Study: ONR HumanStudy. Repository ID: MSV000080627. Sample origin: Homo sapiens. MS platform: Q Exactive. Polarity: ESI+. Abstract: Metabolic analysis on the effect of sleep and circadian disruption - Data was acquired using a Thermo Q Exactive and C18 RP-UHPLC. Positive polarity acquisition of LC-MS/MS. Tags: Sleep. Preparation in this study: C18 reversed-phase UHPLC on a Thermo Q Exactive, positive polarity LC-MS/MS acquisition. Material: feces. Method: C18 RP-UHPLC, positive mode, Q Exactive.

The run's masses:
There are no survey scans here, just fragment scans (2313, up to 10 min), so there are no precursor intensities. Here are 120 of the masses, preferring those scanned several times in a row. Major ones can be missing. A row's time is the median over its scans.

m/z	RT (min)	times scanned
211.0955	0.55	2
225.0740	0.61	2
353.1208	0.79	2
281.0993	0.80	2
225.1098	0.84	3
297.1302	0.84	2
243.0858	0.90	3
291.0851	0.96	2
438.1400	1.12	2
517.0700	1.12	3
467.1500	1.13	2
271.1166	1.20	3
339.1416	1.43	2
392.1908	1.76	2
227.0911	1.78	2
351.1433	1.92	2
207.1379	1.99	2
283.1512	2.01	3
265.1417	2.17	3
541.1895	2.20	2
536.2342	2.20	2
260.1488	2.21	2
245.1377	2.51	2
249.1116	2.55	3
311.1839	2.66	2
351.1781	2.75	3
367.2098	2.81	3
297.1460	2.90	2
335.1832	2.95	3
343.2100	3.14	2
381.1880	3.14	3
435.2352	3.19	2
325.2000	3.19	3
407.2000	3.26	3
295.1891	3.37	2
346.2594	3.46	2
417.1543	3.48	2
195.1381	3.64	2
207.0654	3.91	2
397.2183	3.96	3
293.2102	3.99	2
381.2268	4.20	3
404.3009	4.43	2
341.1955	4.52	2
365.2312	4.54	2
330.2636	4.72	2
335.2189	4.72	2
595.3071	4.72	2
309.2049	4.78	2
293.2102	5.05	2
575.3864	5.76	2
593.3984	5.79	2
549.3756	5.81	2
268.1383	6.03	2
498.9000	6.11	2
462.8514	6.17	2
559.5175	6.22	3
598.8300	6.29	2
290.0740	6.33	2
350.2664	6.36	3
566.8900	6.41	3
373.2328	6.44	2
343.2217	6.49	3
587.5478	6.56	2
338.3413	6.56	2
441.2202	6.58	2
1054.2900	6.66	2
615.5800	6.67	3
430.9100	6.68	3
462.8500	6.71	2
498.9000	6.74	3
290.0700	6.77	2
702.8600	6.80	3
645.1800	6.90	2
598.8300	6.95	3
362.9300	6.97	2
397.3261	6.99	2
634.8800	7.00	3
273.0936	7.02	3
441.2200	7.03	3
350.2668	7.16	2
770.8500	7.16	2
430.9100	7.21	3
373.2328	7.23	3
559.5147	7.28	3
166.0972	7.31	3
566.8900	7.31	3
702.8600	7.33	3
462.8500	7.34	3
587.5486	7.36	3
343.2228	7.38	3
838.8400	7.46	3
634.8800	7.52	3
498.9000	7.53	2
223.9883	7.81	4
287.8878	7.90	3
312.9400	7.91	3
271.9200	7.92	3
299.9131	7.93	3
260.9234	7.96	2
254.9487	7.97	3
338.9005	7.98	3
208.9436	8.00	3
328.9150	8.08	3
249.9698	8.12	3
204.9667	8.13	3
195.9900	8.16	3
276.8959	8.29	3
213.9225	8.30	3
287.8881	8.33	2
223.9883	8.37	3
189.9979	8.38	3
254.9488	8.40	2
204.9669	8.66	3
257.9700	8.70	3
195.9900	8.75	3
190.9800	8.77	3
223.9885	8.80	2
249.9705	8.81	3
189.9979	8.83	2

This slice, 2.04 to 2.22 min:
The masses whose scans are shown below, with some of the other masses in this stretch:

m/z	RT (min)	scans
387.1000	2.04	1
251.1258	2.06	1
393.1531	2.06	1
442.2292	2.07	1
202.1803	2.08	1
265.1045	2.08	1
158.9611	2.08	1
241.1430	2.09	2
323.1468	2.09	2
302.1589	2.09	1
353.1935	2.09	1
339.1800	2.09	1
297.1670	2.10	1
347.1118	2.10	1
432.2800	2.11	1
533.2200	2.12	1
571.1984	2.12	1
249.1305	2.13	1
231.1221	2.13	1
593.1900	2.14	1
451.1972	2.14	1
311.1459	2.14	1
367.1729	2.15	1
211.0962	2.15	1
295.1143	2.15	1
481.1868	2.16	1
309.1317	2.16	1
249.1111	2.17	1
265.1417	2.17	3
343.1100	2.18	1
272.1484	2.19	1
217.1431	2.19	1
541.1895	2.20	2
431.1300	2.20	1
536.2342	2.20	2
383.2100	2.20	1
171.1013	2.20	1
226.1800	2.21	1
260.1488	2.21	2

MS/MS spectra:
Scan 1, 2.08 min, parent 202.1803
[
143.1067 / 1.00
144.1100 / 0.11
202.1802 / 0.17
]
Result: [M]+ of C11H24NO2; best candidate, uncertain: Hexanoylcholine, CCCCCC(=O)OCC[N+](C)(C)C.
Peak formulas, by exact mass: 202.1802 precursor | 143.1067 C8H15O2+ loss of C3H9N
Candidates for C11H24NO2 [M]+, with the chance of each: Hexanoylcholine, CCCCCC(=O)OCC[N+](C)(C)C, p=0.51 | other, p=0.49

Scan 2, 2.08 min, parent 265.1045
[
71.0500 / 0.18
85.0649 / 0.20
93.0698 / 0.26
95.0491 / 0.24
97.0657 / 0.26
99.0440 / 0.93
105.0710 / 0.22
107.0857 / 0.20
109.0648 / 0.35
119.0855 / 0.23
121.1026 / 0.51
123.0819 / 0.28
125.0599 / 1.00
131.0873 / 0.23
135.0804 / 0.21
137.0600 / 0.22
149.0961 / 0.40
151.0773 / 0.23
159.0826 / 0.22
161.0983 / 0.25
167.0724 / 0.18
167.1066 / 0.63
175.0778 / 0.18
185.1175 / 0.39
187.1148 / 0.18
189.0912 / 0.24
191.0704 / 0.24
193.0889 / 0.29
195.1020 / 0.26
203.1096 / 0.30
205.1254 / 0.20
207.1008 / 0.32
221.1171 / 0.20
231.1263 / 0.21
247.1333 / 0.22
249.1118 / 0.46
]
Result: By mass alone: 119.0855 C9H11+, 107.0857 C8H11+, 105.0710 C8H9+, 97.0657 C6H9O+, 93.0698 C7H9+, 71.0500 C4H7O+.

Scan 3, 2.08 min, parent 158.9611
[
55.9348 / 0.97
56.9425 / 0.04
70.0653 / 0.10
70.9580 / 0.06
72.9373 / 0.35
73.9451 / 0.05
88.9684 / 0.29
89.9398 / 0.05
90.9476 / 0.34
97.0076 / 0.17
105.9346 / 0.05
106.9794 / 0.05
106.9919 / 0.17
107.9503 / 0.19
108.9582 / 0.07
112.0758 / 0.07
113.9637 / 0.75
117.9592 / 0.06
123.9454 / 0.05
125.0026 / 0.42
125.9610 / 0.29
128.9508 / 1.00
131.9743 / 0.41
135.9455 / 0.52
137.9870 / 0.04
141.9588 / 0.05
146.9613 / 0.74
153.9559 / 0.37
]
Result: Reads as inorganic or metal-containing ion.

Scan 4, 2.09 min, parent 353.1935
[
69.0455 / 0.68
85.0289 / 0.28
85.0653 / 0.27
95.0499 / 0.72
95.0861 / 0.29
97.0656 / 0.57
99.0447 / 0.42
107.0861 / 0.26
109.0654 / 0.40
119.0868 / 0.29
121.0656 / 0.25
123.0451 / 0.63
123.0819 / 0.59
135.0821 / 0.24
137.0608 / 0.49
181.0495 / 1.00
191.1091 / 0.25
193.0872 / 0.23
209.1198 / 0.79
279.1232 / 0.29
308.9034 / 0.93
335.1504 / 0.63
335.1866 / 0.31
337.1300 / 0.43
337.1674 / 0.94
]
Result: By mass alone: 123.0451 C7H7O2+, 121.0656 C8H9O+, 119.0868 C9H11+, 107.0861 C8H11+, 97.0656 C6H9O+, 95.0861 C7H11+, 95.0499 C6H7O+, 85.0289 C4H5O2+, 69.0455 C3H5N2+.

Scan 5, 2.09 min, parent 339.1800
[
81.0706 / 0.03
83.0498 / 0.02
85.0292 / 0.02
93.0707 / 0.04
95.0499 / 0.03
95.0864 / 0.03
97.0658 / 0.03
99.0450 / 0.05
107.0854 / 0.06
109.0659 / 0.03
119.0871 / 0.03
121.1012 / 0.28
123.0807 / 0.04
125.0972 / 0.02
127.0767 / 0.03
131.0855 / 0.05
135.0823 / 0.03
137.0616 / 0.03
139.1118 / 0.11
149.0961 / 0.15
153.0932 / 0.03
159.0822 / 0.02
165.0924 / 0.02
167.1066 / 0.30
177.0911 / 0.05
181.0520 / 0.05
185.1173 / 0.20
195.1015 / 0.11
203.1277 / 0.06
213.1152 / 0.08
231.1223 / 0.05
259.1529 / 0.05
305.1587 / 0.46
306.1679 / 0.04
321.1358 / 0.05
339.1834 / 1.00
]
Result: By mass alone: 131.0855 C10H11+, 121.1012 C9H13+, 109.0659 C7H9O+, 107.0854 C8H11+, 99.0450 C5H7O2+, 97.0658 C6H9O+, 95.0864 C7H11+, 95.0499 C6H7O+, 93.0707 C7H9+, 85.0292 C4H5O2+, 83.0498 C5H7O+, 81.0706 C6H9+.

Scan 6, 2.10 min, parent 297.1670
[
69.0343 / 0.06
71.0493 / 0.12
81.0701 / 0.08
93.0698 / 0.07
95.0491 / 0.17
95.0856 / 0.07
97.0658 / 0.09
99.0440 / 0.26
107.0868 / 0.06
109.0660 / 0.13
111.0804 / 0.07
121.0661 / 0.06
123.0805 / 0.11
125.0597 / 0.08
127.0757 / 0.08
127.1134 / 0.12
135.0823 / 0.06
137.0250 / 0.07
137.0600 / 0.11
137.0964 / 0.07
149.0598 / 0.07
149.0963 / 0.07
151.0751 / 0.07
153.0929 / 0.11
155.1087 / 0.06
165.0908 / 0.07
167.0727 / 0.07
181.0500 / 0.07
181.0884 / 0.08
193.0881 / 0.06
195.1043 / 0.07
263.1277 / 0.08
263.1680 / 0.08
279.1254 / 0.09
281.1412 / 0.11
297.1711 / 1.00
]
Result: By mass alone: 107.0868 C8H11+, 97.0658 C6H9O+, 95.0856 C7H11+, 93.0698 C7H9+, 81.0701 C6H9+, 69.0343 C4H5O+.

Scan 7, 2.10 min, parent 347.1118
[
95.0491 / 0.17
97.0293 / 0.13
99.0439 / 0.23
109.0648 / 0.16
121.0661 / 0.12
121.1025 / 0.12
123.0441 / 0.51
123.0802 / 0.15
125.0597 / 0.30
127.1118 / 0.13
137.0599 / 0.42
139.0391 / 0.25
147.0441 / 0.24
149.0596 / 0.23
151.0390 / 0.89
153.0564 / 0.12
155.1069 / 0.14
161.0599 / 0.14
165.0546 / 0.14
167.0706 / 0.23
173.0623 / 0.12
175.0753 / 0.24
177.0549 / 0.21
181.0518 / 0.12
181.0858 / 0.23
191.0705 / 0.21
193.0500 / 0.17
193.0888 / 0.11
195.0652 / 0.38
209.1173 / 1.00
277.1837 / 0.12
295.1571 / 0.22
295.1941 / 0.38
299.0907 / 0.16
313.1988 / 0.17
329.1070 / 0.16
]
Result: Likely formula C18H18O7 ([M+H]+, ion C18H19O7+).
Peak formulas, by exact mass: 299.0907 C17H15O5+ loss of CH4O2 | 195.0652 C10H11O4+ | 193.0500 C10H9O4+ | 191.0705 C11H11O3+ | 181.0858 C10H13O3+ | 177.0549 C10H9O3+ | 175.0753 C11H11O2+ | 167.0706 C9H11O3+ | 165.0546 C9H9O3+ | 161.0599 C10H9O2+ | 151.0390 C8H7O3+ | 149.0596 C9H9O2+ | 147.0441 C9H7O2+ | 139.0391 C7H7O3+ | 137.0599 C8H9O2+ | 125.0597 C7H9O2+ | 123.0441 C7H7O2+ | 109.0648 C7H9O+ | 99.0439 C5H7O2+ | 97.0293 C5H5O2+ | 95.0491 C6H7O+

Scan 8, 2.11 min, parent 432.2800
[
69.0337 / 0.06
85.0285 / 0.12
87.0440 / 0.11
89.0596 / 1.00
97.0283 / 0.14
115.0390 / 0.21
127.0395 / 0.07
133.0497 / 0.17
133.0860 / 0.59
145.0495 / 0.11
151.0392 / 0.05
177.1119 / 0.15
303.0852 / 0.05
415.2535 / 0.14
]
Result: [M+NH4]+ of C18H38O10, probably Nonaethylene glycol, OCCOCCOCCOCCOCCOCCOCCOCCOCCO.
Peak formulas, by exact mass: 415.2535 C18H39O10+ loss of NH3 | 177.1119 C8H17O4+ (piece *CCOCCOCCOCCO) | 151.0392 C8H7O3+ | 145.0495 C6H9O4+ | 133.0860 C6H13O3+ (piece *CCOCCOCCO) | 133.0497 C5H9O4+ | 127.0395 C6H7O3+ | 115.0390 C5H7O3+ | 97.0283 C5H5O2+ | 89.0596 C4H9O2+ (piece *CCOCCO) | 87.0440 C4H7O2+ | 85.0285 C4H5O2+ | 69.0337 C4H5O+
Candidates for C18H38O10 [M+NH4]+, with the chance of each: Nonaethylene glycol, OCCOCCOCCOCCOCCOCCOCCOCCOCCO, p=0.82 | other, p=0.18

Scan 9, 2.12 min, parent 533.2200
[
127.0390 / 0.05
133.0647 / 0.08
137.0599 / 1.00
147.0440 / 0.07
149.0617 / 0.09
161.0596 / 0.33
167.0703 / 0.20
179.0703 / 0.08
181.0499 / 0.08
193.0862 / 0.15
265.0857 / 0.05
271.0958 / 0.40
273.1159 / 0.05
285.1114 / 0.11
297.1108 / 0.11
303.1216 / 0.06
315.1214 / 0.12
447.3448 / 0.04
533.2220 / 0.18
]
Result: Likely formula C22H38O13 ([M+Na]+, ion C22H38NaO13+). This ion alone may not settle the call.
Peak formulas, by exact mass: 533.2220 precursor | 273.1159 C9H21O9+ | 265.0857 C17H13O3+ | 193.0862 C11H13O3+ | 181.0499 C9H9O4+ | 179.0703 C10H11O3+ | 167.0703 C9H11O3+ | 161.0596 C10H9O2+ | 147.0440 C9H7O2+ | 137.0599 C8H9O2+ | 133.0647 C9H9O+ | 127.0390 C6H7O3+

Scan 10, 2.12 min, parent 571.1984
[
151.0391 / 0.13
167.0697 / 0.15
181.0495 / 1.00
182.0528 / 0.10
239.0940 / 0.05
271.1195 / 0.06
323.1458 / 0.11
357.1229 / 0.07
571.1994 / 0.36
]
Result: Ion formula probably C26H35O14+.
Peak formulas, by exact mass: 571.1994 precursor | 271.1195 C13H19O6+ | 181.0495 C9H9O4+ | 167.0697 C9H11O3+ | 151.0391 C8H7O3+

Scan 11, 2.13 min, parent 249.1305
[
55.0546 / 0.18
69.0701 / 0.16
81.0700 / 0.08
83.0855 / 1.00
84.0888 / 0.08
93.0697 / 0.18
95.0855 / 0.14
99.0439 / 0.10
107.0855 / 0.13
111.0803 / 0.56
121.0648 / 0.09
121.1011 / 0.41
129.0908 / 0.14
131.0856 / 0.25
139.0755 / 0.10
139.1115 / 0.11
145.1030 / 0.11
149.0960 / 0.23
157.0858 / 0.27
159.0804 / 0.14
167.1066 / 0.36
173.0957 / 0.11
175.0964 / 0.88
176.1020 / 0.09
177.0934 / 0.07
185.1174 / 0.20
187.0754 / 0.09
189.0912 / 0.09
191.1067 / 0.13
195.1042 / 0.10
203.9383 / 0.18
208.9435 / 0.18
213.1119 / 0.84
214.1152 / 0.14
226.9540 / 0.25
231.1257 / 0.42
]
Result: By mass alone: 131.0856 C10H11+, 121.1011 C9H13+, 107.0855 C8H11+, 95.0855 C7H11+, 93.0697 C7H9+, 83.0855 C6H11+, 81.0700 C6H9+, 69.0701 C5H9+, 55.0546 C4H7+.

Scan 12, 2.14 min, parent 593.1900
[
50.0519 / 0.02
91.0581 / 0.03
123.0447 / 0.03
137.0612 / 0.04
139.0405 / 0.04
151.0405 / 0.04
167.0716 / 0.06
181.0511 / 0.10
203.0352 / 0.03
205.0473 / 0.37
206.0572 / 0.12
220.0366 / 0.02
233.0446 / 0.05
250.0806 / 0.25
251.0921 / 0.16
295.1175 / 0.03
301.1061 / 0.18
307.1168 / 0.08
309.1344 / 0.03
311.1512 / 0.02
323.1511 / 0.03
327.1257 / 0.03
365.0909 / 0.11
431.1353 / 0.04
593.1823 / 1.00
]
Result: Neutral losses: C6H10O5 to 431.1353. By mass alone: 123.0447 C7H7O2+.

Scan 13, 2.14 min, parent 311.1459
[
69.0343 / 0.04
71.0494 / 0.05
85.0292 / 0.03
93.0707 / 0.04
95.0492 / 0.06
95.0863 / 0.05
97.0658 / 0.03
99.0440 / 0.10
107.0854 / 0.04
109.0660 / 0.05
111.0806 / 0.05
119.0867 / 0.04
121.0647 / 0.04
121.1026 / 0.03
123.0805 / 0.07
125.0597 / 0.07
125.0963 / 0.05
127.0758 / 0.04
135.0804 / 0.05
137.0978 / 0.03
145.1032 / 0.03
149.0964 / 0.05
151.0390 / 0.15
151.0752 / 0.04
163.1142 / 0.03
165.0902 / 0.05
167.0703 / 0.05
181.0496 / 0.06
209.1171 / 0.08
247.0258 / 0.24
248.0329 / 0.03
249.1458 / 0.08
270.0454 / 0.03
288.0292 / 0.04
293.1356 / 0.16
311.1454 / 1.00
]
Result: Likely formula C14H24O6 ([M+Na]+, ion C14H24NaO6+).
Peak formulas, by exact mass: 311.1454 precursor | 293.1356 C14H22NaO5+ loss of H2O | 249.1458 C13H22NaO3+ loss of CH2O3 | 209.1171 C12H17O3+ | 167.0703 C9H11O3+ | 165.0902 C10H13O2+ | 151.0752 C9H11O2+ | 151.0390 C8H7O3+ | 149.0964 C10H13O+ | 135.0804 C9H11O+ | 127.0758 C7H11O2+ | 125.0597 C7H9O2+ | 121.0647 C8H9O+ | 119.0867 C9H11+ | 111.0806 C7H11O+ | 109.0660 C7H9O+ | 107.0854 C8H11+ | 99.0440 C5H7O2+ | 97.0658 C6H9O+ | 95.0863 C7H11+ | 95.0492 C6H7O+ | 93.0707 C7H9+ | 85.0292 C4H5O2+ | 71.0494 C4H7O+ | 69.0343 C4H5O+

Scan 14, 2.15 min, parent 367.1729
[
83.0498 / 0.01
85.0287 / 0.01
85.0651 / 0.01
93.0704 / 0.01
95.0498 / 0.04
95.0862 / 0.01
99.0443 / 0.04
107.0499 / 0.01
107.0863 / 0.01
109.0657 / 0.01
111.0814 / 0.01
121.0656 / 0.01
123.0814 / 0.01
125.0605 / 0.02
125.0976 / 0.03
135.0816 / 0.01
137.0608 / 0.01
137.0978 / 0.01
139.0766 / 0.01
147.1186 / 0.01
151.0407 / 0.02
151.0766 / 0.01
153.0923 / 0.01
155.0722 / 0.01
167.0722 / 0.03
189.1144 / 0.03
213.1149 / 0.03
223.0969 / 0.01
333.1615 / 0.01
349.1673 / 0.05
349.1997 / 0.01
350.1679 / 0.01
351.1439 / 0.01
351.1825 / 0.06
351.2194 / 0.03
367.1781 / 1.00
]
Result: By mass alone: 153.0923 C9H13O2+, 151.0766 C9H11O2+, 139.0766 C8H11O2+, 135.0816 C9H11O+, 125.0605 C7H9O2+, 121.0656 C8H9O+, 111.0814 C7H11O+, 109.0657 C7H9O+, 107.0863 C8H11+, 107.0499 C7H7O+, 95.0862 C7H11+, 95.0498 C6H7O+, 93.0704 C7H9+, 85.0287 C4H5O2+, 83.0498 C5H7O+.

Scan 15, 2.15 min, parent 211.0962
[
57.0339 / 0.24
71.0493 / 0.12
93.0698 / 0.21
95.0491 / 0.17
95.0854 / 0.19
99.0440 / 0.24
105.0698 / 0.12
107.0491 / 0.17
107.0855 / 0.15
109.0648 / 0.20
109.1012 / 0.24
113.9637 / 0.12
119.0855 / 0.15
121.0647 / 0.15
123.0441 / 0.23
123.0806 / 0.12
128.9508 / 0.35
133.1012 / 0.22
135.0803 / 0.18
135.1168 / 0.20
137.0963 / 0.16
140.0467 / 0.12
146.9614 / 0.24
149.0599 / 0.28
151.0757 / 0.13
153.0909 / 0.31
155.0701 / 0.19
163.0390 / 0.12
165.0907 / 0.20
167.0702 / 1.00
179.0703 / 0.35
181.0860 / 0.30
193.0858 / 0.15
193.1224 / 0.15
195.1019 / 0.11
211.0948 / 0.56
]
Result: Likely formula C11H14O4 ([M+H]+, ion C11H15O4+).
Peak formulas, by exact mass: 211.0948 precursor | 193.0858 C11H13O3+ loss of H2O | 181.0860 C10H13O3+ loss of CH2O | 179.0703 C10H11O3+ loss of CH4O | 167.0702 C9H11O3+ loss of C2H4O | 165.0907 C10H13O2+ loss of CH2O2 | 163.0390 C9H7O3+ | 155.0701 C8H11O3+ loss of C3H4O | 153.0909 C9H13O2+ loss of C2H2O2 | 151.0757 C9H11O2+ loss of C2H4O2 | 149.0599 C9H9O2+ loss of C2H6O2 | 137.0963 C9H13O+ loss of C2H2O3 | 135.0803 C9H11O+ loss of C2H4O3 | 133.1012 C10H13+ loss of CH2O4 | 123.0441 C7H7O2+ loss of C4H8O2 | 121.0647 C8H9O+ loss of C3H6O3 | 119.0855 C9H11+ loss of C2H4O4 | 109.1012 C8H13+ | 109.0648 C7H9O+ | 107.0855 C8H11+ | 107.0491 C7H7O+ | 105.0698 C8H9+ | 99.0440 C5H7O2+ | 95.0854 C7H11+ | 95.0491 C6H7O+ | 93.0698 C7H9+ | 71.0493 C4H7O+ | 57.0339 C3H5O+

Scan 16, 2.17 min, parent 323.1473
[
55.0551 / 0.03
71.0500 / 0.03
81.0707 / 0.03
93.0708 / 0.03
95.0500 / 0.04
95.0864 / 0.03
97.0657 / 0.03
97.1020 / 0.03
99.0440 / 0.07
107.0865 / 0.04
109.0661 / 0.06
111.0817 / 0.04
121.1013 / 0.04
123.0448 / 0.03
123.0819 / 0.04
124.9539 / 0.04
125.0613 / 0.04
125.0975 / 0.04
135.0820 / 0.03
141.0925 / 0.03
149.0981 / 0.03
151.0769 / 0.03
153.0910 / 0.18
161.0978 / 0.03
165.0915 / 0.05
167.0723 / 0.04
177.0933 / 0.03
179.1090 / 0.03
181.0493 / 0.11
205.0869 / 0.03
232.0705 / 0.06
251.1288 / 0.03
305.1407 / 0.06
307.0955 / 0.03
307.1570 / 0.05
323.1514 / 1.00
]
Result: By mass alone: 123.0448 C7H7O2+, 121.1013 C9H13+, 111.0817 C7H11O+, 109.0661 C7H9O+, 107.0865 C8H11+, 97.1020 C7H13+, 97.0657 C6H9O+, 95.0864 C7H11+, 95.0500 C6H7O+, 93.0708 C7H9+, 81.0707 C6H9+, 71.0500 C4H7O+, 55.0551 C4H7+.

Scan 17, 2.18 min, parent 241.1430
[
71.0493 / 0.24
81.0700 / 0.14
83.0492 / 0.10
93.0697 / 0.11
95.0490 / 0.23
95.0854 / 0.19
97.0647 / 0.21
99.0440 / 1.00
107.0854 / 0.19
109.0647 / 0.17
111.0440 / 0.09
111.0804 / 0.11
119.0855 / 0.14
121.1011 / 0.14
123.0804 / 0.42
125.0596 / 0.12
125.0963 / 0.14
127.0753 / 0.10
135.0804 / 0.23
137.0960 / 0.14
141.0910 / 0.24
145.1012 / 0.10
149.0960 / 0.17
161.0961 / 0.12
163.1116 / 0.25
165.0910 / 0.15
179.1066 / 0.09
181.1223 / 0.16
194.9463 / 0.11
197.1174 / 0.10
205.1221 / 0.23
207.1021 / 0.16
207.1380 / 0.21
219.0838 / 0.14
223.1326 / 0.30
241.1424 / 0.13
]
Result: Likely formula C13H20O4 ([M+H]+, ion C13H21O4+).
Peak formulas, by exact mass: 241.1424 precursor | 223.1326 C13H19O3+ loss of H2O | 207.1021 C12H15O3+ | 205.1221 C13H17O2+ loss of 2 H2O | 197.1174 C11H17O3+ loss of C2H4O | 181.1223 C11H17O2+ loss of C2H4O2 | 179.1066 C11H15O2+ loss of C2H6O2 | 165.0910 C10H13O2+ loss of C3H8O2 | 163.1116 C11H15O+ loss of C2H6O3 | 161.0961 C11H13O+ | 149.0960 C10H13O+ loss of C3H8O3 | 145.1012 C11H13+ | 141.0910 C8H13O2+ | 137.0960 C9H13O+ | 135.0804 C9H11O+ | 127.0753 C7H11O2+ | 125.0596 C7H9O2+ | 121.1011 C9H13+ | 119.0855 C9H11+ | 111.0804 C7H11O+ | 111.0440 C6H7O2+ | 109.0647 C7H9O+ | 107.0854 C8H11+ | 99.0440 C5H7O2+ | 97.0647 C6H9O+ | 95.0854 C7H11+ | 95.0490 C6H7O+ | 93.0697 C7H9+ | 83.0492 C5H7O+ | 81.0700 C6H9+ | 71.0493 C4H7O+

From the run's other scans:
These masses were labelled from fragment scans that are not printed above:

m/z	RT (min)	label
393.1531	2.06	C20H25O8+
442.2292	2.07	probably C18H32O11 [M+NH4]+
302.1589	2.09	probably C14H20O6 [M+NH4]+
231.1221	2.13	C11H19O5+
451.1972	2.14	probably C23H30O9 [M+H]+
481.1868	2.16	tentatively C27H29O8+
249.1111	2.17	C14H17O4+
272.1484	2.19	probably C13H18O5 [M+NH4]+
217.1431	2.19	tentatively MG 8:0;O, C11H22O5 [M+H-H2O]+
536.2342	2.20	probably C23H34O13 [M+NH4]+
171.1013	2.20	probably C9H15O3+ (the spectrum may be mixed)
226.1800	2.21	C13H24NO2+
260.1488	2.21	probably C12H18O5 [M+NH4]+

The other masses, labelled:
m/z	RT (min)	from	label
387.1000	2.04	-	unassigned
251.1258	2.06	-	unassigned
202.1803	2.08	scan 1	tentatively Hexanoylcholine, C11H24NO2 [M]+
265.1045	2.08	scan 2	unassigned
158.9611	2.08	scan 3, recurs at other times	probably an inorganic or metal-containing ion (perhaps background, or a peak's tail)
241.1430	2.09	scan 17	probably C13H20O4 [M+H]+
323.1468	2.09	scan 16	unassigned
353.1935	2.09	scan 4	unassigned
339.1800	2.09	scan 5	unassigned
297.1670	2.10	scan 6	unassigned
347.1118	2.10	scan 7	probably C18H18O7 [M+H]+
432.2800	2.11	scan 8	likely Nonaethylene glycol, C18H38O10 [M+NH4]+, usually a lab contaminant
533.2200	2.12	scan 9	probably C22H38O13 [M+Na]+
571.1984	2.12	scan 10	tentatively C26H35O14+
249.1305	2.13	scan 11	unassigned
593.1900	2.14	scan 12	unassigned
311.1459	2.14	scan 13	probably C14H24O6 [M+Na]+
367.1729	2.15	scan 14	unassigned
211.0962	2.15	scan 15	probably C11H14O4 [M+H]+
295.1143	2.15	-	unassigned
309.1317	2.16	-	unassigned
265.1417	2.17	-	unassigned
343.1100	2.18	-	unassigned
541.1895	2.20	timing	probably [M+Na]+ of the molecule that gives 536.2342 (C23H34O13)
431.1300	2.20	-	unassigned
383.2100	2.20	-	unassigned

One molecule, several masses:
- At 2.20 min, 2 masses probably come from one molecule, C23H34O13: 536.2342 [M+NH4]+ and 541.1895 [M+Na]+.